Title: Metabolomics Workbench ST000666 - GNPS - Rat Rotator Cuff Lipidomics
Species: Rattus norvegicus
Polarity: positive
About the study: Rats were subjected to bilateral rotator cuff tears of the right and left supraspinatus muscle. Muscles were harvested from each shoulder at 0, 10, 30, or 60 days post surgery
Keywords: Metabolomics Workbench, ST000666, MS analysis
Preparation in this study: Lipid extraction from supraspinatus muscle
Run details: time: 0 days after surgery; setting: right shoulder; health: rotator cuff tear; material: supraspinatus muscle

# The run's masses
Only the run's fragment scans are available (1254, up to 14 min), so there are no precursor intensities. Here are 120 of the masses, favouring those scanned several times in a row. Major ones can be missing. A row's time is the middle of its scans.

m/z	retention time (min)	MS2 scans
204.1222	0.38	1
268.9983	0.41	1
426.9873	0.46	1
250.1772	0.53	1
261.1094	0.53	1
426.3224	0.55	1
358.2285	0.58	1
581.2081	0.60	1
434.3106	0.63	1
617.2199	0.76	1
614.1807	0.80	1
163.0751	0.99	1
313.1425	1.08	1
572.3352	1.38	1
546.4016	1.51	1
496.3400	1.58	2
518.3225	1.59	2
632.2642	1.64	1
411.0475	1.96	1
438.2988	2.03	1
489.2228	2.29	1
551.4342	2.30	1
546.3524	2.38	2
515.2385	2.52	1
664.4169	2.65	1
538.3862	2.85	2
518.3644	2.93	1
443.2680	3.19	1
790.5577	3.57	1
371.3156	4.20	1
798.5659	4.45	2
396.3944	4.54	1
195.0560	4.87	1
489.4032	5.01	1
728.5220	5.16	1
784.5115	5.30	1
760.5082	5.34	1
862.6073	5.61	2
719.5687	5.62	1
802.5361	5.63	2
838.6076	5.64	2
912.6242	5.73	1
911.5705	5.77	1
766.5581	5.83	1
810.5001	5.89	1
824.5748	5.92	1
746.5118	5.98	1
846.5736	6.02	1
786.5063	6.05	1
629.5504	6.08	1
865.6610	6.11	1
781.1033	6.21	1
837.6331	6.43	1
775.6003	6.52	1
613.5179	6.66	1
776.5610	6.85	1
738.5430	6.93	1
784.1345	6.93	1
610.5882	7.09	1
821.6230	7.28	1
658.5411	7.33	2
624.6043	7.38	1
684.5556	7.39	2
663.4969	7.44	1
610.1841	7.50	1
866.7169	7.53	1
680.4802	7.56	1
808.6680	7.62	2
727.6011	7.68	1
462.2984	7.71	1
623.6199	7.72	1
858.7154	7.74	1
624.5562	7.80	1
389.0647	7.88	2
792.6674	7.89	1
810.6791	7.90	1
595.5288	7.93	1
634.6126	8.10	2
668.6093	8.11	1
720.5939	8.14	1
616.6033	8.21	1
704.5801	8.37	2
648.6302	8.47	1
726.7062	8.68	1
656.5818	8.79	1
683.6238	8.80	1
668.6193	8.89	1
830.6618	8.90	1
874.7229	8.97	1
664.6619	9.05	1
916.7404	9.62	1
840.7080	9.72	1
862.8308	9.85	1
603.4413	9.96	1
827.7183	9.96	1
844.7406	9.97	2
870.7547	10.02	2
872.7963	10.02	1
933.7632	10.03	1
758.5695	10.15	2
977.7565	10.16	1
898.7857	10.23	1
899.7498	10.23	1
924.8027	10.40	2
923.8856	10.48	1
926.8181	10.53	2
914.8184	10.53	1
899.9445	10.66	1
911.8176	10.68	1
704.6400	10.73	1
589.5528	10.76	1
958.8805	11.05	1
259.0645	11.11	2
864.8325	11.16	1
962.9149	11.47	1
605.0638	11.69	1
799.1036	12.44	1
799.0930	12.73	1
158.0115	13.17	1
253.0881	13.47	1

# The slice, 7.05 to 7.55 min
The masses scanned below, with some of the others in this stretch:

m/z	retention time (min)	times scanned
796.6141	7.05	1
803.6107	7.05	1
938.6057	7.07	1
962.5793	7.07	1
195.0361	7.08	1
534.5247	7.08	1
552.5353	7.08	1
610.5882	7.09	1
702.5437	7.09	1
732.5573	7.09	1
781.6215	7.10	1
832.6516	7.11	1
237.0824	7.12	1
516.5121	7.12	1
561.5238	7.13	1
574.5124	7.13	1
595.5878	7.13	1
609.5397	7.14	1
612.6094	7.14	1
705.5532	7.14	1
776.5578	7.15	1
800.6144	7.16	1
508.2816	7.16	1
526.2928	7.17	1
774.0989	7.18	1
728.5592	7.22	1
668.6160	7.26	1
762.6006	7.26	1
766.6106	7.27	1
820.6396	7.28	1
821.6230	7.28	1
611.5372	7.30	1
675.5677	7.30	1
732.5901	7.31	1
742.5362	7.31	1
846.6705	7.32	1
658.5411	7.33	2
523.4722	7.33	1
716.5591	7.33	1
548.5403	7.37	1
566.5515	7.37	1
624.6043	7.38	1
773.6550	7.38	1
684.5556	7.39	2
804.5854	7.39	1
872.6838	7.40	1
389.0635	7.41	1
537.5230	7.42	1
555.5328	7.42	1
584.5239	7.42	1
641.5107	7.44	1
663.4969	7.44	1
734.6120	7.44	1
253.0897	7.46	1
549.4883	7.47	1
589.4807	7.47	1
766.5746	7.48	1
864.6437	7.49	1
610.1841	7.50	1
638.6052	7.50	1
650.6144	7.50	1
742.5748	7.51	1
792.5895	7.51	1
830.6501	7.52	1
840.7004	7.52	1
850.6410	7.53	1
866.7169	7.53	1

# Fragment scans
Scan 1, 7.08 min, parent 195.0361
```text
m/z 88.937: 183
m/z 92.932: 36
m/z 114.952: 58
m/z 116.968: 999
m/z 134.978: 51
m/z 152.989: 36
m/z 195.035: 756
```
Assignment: Reads as inorganic or metal-containing ion.

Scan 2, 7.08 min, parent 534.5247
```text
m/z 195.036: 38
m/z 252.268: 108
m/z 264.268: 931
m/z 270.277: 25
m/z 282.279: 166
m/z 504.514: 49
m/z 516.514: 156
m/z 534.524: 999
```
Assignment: The ion is C35H68NO2+. Class: Sphingolipids.
Peaks: 252.268: C17H34N+; 264.268: C18H34N+; 282.279: C18H36NO+; 504.514: C34H66NO+; 516.514: C35H66NO+; 534.524: C35H68NO2+ (precursor)

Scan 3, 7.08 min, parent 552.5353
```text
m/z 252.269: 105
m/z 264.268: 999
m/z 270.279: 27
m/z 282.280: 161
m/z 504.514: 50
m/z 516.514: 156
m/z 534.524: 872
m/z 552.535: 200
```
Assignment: ceramide; Cer 18:1;O2/17:0; C35H69NO3; [M+H]+.
Peaks: 252.269: C17H34N+; 264.268: C18H34N+; 282.280: C18H36NO+; 504.514: C34H66NO+; 516.514: C35H66NO+; 534.524: C35H68NO2+; 552.535: C35H70NO3+ (precursor)

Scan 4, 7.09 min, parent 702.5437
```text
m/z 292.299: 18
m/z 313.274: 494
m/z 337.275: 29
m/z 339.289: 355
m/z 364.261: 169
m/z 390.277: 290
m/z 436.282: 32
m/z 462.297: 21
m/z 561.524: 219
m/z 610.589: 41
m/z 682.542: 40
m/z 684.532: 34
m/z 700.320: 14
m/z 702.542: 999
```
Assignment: The ion is C39H77NO7P+. Class: Glycerophospholipids.
Peaks: 313.274: C19H37O3+; 337.275: C21H37O3+; 339.289: C21H39O3+; 390.277: C20H41NO4P+; 436.282: C21H43NO6P+; 462.297: C23H45NO6P+; 561.524: C37H69O3+; 684.532: C39H75NO6P+; 702.542: C39H77NO7P+ (precursor)

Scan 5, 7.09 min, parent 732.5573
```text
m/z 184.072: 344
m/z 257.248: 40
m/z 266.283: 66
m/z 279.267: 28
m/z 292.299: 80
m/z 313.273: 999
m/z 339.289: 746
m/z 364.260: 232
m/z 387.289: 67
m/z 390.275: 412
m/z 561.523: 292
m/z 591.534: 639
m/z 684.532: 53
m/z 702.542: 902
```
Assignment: The ion is C40H79NO8P+. Class: Glycerophospholipids.
Peaks: 184.072: C5H15NO4P+; 257.248: C16H33O2+; 266.283: C18H36N+; 292.299: C20H38N+; 313.273: C19H37O3+; 339.289: C21H39O3+; 364.260: C18H39NO4P+; 387.289: C25H39O3+; 390.275: C20H41NO4P+; 561.523: C37H69O3+; 591.534: C38H71O4+; 684.532: C39H75NO6P+; 702.542: C39H77NO7P+

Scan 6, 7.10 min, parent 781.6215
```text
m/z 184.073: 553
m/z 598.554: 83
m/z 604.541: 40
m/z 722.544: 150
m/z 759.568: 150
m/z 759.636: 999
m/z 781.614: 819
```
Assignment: Best ion formula, uncertain: C43H87N2NaO6P+.

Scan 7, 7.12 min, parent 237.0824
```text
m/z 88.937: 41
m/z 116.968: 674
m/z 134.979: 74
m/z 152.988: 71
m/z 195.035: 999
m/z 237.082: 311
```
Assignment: Reads as inorganic or metal-containing ion.

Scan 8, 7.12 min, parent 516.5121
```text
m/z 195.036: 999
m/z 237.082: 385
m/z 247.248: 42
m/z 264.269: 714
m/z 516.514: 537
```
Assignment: Best ion formula, uncertain: C35H66NO+. Another ion of the same compound would help confirm this. Some main peaks are unassigned, so the spectrum may be mixed.

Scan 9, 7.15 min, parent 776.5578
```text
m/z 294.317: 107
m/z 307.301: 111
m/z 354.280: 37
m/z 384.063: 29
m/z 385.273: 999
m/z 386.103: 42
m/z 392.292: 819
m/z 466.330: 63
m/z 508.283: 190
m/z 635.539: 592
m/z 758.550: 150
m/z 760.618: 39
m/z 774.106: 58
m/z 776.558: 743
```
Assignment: Tentatively the lipid PE O-40:7 (C45H78NO7P, [M+H]+).
Peaks: 294.317: C20H40N+; 307.301: C21H39O+; 508.283: C27H43NO6P+; 635.539: C43H71O3+; 758.550: C45H77NO6P+; 776.558: C45H79NO7P+ (precursor)

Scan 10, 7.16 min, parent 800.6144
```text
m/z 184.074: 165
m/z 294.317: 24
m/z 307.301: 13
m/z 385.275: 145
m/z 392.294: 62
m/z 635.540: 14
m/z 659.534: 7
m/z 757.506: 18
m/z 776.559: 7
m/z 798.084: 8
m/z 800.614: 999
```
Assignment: Formula only (level 4): ion C45H87NO8P+; adduct uncertain.
Peaks: 184.074: C5H15NO4P+; 294.317: C20H40N+; 307.301: C21H39O+; 385.275: C25H37O3+; 659.534: C38H76O6P+; 800.614: C45H87NO8P+ (precursor)

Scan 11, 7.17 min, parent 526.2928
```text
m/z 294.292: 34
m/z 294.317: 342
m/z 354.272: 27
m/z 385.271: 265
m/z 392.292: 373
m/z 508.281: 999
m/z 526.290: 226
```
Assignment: Losses from the precursor: H2O to 508.281, C2H8NO4P to 385.271. No formula scored well. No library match.

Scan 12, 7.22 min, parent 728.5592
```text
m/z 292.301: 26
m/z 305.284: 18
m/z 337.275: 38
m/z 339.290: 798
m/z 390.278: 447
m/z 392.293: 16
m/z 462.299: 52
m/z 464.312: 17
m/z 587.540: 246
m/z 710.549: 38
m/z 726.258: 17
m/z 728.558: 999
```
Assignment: Tentatively the lipid PE O-36:3 (C41H78NO7P, [M+H]+).
Peaks: 337.275: C21H37O3+; 339.290: C21H39O3+; 462.299: C23H45NO6P+; 587.540: C39H71O3+; 710.549: C41H77NO6P+; 728.558: C41H79NO7P+ (precursor)

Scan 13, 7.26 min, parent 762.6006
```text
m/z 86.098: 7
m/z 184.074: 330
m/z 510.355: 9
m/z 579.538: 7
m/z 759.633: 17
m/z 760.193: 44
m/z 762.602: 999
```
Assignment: Lipid: PC 34:0 (C42H84NO8P, [M+H]+).
Peaks: 184.074: C5H15NO4P+; 762.602: C42H85NO8P+ (precursor)

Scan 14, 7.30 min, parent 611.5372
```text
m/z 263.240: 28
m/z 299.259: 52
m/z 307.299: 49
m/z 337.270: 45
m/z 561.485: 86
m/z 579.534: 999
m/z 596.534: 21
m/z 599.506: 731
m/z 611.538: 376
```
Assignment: Reads as inorganic or metal-containing ion.

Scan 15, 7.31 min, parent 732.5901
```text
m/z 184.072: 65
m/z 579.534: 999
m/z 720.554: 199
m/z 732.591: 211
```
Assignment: Formula candidates: C41H83NO7P+, score 0.64. If right, neutral C41H82NO7P, [M+H]+. If C41H83NO7P+: fragments: 579.534 C37H71O4+, 184.072 C5H15NO4P+. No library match.

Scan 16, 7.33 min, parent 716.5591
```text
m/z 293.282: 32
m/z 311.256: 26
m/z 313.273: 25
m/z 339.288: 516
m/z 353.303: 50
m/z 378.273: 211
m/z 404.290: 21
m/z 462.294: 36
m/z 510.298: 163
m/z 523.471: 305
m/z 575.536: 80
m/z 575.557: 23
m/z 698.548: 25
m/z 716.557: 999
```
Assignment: The ion is C40H79NO7P+. Class: Glycerophospholipids.
Peaks: 293.282: C20H37O+; 311.256: C19H35O3+; 313.273: C19H37O3+; 339.288: C21H39O3+; 353.303: C22H41O3+; 404.290: C21H43NO4P+; 523.471: C33H63O4+; 575.536: C38H71O3+; 698.548: C40H77NO6P+; 716.557: C40H79NO7P+ (precursor)

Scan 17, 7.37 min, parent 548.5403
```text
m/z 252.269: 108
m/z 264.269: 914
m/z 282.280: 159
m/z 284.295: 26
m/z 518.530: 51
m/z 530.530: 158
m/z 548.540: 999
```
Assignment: The ion is C36H70NO2+. Class: Sphingolipids.
Peaks: 252.269: C17H34N+; 264.269: C18H34N+; 282.280: C18H36NO+; 518.530: C35H68NO+; 530.530: C36H68NO+; 548.540: C36H70NO2+ (precursor)

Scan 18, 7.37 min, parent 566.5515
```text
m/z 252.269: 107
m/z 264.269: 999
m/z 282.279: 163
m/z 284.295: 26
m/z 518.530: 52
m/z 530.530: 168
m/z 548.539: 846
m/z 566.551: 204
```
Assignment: Level 3: Cer 18:1;O2/18:0 | C36H71NO3 | [M+H]+.
Peaks: 252.269: C17H34N+; 264.269: C18H34N+; 282.279: C18H36NO+; 518.530: C35H68NO+; 530.530: C36H68NO+; 548.539: C36H70NO2+; 566.551: C36H72NO3+ (precursor)

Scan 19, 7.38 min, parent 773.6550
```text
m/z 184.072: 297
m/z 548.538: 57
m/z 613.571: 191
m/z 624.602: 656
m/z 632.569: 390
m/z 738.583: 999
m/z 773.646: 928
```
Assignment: Best ion formula, uncertain: C44H90N2O6P+.

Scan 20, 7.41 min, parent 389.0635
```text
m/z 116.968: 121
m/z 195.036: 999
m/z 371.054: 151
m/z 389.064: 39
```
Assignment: Possibly a dimer of the ion at 195.036. Losses from the precursor: H2O to 371.054. No formula scored well. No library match.

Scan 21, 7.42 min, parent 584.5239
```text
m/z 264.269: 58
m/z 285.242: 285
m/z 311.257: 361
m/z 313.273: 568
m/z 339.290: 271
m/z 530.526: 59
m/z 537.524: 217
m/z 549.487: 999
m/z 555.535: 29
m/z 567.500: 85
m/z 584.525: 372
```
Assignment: Fragments are those of a diacylglycerol. Mass fits DG 32:1, C35H66O5, as [M+NH4]+.
Peaks: 264.269: C18H34N+; 285.242: C17H33O3+; 311.257: C19H35O3+; 313.273: C19H37O3+; 339.290: C21H39O3+; 549.487: C35H65O4+; 567.500: C35H67O5+; 584.525: C35H70NO5+ (precursor)

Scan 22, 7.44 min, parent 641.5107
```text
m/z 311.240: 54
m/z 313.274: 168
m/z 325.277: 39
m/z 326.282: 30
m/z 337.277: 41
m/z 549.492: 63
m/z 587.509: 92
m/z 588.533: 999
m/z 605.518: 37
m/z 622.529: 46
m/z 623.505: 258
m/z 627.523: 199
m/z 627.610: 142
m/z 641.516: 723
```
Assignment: Best ion formula, uncertain: C41H69O5+. Another ion of the same compound would help confirm this. Some main peaks are unassigned, so the spectrum may be mixed.

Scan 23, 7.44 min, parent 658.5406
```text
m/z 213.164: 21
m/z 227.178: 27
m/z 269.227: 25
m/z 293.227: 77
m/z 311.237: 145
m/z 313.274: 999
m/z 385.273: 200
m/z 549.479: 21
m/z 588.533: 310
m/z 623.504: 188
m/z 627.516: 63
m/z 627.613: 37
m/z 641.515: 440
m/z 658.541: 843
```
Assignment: The ion is C41H72NO5+. Class: Glycerolipids.
Peaks: 293.227: C22H29+; 311.237: C22H31O+; 313.274: C19H37O3+; 385.273: C25H37O3+; 588.533: C38H70NO3+; 623.504: C41H67O4+; 641.515: C41H69O5+; 658.541: C41H72NO5+ (precursor)

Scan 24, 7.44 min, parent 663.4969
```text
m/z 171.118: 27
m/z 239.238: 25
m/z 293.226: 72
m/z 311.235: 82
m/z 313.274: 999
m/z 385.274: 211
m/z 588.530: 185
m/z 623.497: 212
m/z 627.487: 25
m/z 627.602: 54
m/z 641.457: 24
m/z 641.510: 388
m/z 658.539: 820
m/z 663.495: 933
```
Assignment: Best ion formula, uncertain: C41H68NaO5+.
Peaks: 313.274: C19H37O3+; 385.274: C25H37O3+; 663.495: C41H68NaO5+ (precursor)

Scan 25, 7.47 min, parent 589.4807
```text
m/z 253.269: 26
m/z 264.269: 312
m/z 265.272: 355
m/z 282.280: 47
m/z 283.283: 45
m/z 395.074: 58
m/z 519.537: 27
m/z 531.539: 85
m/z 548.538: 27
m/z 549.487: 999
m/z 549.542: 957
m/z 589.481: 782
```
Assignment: Comes out with scan 21, and together they fit one molecule, C35H66O5, as [M+NH4]+ there and [M+Na]+ here. That would make the ion C35H66NaO5+.

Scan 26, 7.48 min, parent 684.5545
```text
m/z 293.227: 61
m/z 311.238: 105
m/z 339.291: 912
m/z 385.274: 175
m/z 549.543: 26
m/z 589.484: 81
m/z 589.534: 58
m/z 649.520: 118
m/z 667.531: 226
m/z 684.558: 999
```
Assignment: Level 3: DG 18:1_22:6 | C43H70O5 | [M+NH4]+.
Peaks: 293.227: C22H29+; 311.238: C22H31O+; 339.291: C21H39O3+; 385.274: C25H37O3+; 589.484: C37H65O5+; 589.534: C42H69O+; 649.520: C43H69O4+; 667.531: C43H71O5+; 684.558: C43H74NO5+ (precursor)

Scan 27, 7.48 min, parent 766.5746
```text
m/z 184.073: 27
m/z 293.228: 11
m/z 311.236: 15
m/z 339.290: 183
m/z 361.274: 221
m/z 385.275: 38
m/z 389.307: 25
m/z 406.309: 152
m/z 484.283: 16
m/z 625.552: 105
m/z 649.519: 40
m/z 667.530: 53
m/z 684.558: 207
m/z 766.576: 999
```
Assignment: The ion is C44H81NO7P+. Class: Glycerophospholipids.
Peaks: 184.073: C5H15NO4P+; 293.228: C22H29+; 339.290: C21H39O3+; 361.274: C23H37O3+; 385.275: C25H37O3+; 484.283: C25H43NO6P+; 625.552: C42H73O3+; 766.576: C44H81NO7P+ (precursor)

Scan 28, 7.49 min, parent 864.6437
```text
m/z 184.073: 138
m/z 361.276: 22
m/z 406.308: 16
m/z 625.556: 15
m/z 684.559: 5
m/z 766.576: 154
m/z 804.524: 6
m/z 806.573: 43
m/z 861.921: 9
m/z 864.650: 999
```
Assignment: phosphatidylcholine; PC 42:5; C50H90NO8P; [M+H]+.
Peaks: 184.073: C5H15NO4P+; 625.556: C42H73O3+; 766.576: C44H81NO7P+; 806.573: C46H81NO8P+; 864.650: C50H91NO8P+ (precursor)

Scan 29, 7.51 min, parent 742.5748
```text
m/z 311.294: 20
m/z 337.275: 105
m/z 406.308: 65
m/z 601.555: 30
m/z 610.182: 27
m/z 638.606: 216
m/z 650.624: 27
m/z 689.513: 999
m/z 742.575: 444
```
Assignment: Formula candidates: C42H81NO7P+, score 0.72. If right, neutral C42H80NO7P, [M+H]+. If C42H81NO7P+: peaks explained: 638.606 C40H80NO4+, 337.275 C21H37O3+. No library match.

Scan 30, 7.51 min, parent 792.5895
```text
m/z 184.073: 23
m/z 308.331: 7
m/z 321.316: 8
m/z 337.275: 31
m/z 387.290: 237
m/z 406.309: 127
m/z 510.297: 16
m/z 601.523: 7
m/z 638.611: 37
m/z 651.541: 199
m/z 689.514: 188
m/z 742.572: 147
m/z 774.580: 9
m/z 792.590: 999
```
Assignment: The ion is C46H83NO7P+. Class: Glycerophospholipids.
Peaks: 184.073: C5H15NO4P+; 337.275: C21H37O3+; 387.290: C25H39O3+; 510.297: C27H45NO6P+; 689.514: C41H72NO5P+•; 742.572: C42H81NO7P+; 792.590: C46H83NO7P+ (precursor)

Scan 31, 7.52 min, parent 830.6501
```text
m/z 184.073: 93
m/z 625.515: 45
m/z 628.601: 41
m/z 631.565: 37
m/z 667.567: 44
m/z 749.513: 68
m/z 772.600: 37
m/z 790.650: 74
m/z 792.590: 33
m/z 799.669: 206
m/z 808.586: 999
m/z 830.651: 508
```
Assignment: Best ion formula, uncertain: C48H89NNaO8+. Another ion of the same compound would help confirm this. Some main peaks are unassigned, so the spectrum may be mixed.

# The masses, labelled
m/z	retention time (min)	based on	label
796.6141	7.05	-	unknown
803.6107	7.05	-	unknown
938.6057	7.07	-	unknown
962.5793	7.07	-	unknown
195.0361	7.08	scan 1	probably an inorganic or metal-containing ion
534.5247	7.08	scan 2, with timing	probably [M+H-H2O]+ of the molecule that gives 552.5353 (Cer 18:1;O2/17:0)
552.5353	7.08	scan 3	Cer 18:1;O2/17:0, C35H69NO3 [M+H]+
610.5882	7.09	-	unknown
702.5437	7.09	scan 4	C39H77NO7P+
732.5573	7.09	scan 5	C40H79NO8P+
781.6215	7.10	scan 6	tentatively C43H87N2NaO6P+
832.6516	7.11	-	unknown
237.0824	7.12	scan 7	probably an inorganic or metal-containing ion
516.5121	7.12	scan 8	tentatively C35H66NO+ (the spectrum may be mixed)
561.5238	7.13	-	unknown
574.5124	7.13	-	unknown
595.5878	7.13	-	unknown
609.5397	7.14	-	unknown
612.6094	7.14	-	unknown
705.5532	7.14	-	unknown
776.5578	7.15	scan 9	tentatively PE O-40:7, C45H78NO7P [M+H]+
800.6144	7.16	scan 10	C45H87NO8P+
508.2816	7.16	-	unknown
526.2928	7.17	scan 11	unknown
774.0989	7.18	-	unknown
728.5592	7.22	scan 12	tentatively PE O-36:3, C41H78NO7P [M+H]+
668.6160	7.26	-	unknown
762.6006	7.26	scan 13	PC 34:0, C42H84NO8P [M+H]+
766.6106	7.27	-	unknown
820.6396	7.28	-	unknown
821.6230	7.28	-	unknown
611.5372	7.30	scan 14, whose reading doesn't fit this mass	unknown
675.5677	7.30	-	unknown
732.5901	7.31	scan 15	unknown
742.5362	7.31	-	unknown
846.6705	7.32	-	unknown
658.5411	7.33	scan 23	C41H72NO5+
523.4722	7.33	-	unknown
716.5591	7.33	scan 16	C40H79NO7P+
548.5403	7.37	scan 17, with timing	probably [M+H-H2O]+ of the molecule that gives 566.5515 (Cer 18:1;O2/18:0)
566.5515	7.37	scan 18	Cer 18:1;O2/18:0, C36H71NO3 [M+H]+
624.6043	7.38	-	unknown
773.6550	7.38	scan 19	tentatively C44H90N2O6P+
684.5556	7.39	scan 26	DG 18:1_22:6, C43H70O5 [M+NH4]+
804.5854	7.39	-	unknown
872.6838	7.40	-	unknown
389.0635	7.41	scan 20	unknown
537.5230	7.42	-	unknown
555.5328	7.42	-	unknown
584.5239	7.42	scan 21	DG 32:1, C35H66O5 [M+NH4]+
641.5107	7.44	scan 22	tentatively C41H69O5+ (the spectrum may be mixed)
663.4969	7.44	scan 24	tentatively C41H68NaO5+
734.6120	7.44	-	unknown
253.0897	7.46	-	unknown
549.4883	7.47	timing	probably [M+H-H2O]+ of the molecule that gives 584.5239 (DG 32:1)
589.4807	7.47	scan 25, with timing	probably [M+Na]+ of the molecule that gives 584.5239 (DG 32:1)
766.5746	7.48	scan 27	C44H81NO7P+
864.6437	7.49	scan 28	PC 42:5, C50H90NO8P [M+H]+
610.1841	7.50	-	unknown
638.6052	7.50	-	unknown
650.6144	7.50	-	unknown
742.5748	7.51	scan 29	unknown
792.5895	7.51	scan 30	C46H83NO7P+
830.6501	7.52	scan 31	tentatively C48H89NNaO8+ (the spectrum may be mixed)
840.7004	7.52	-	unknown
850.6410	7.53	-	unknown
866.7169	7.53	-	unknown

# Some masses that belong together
- At 7.08 min, 2 masses probably come from one molecule, Cer 18:1;O2/17:0 (C35H69NO3): 552.5353 [M+H]+ and 534.5247 [M+H-H2O]+.
- At 7.37 min, 2 masses probably come from one molecule, Cer 18:1;O2/18:0 (C36H71NO3): 566.5515 [M+H]+ and 548.5403 [M+H-H2O]+.
- At 7.42 min, 3 masses probably come from one molecule, DG 32:1 (C35H66O5): 584.5239 [M+NH4]+, 589.4807 [M+Na]+ and 549.4883 [M+H-H2O]+.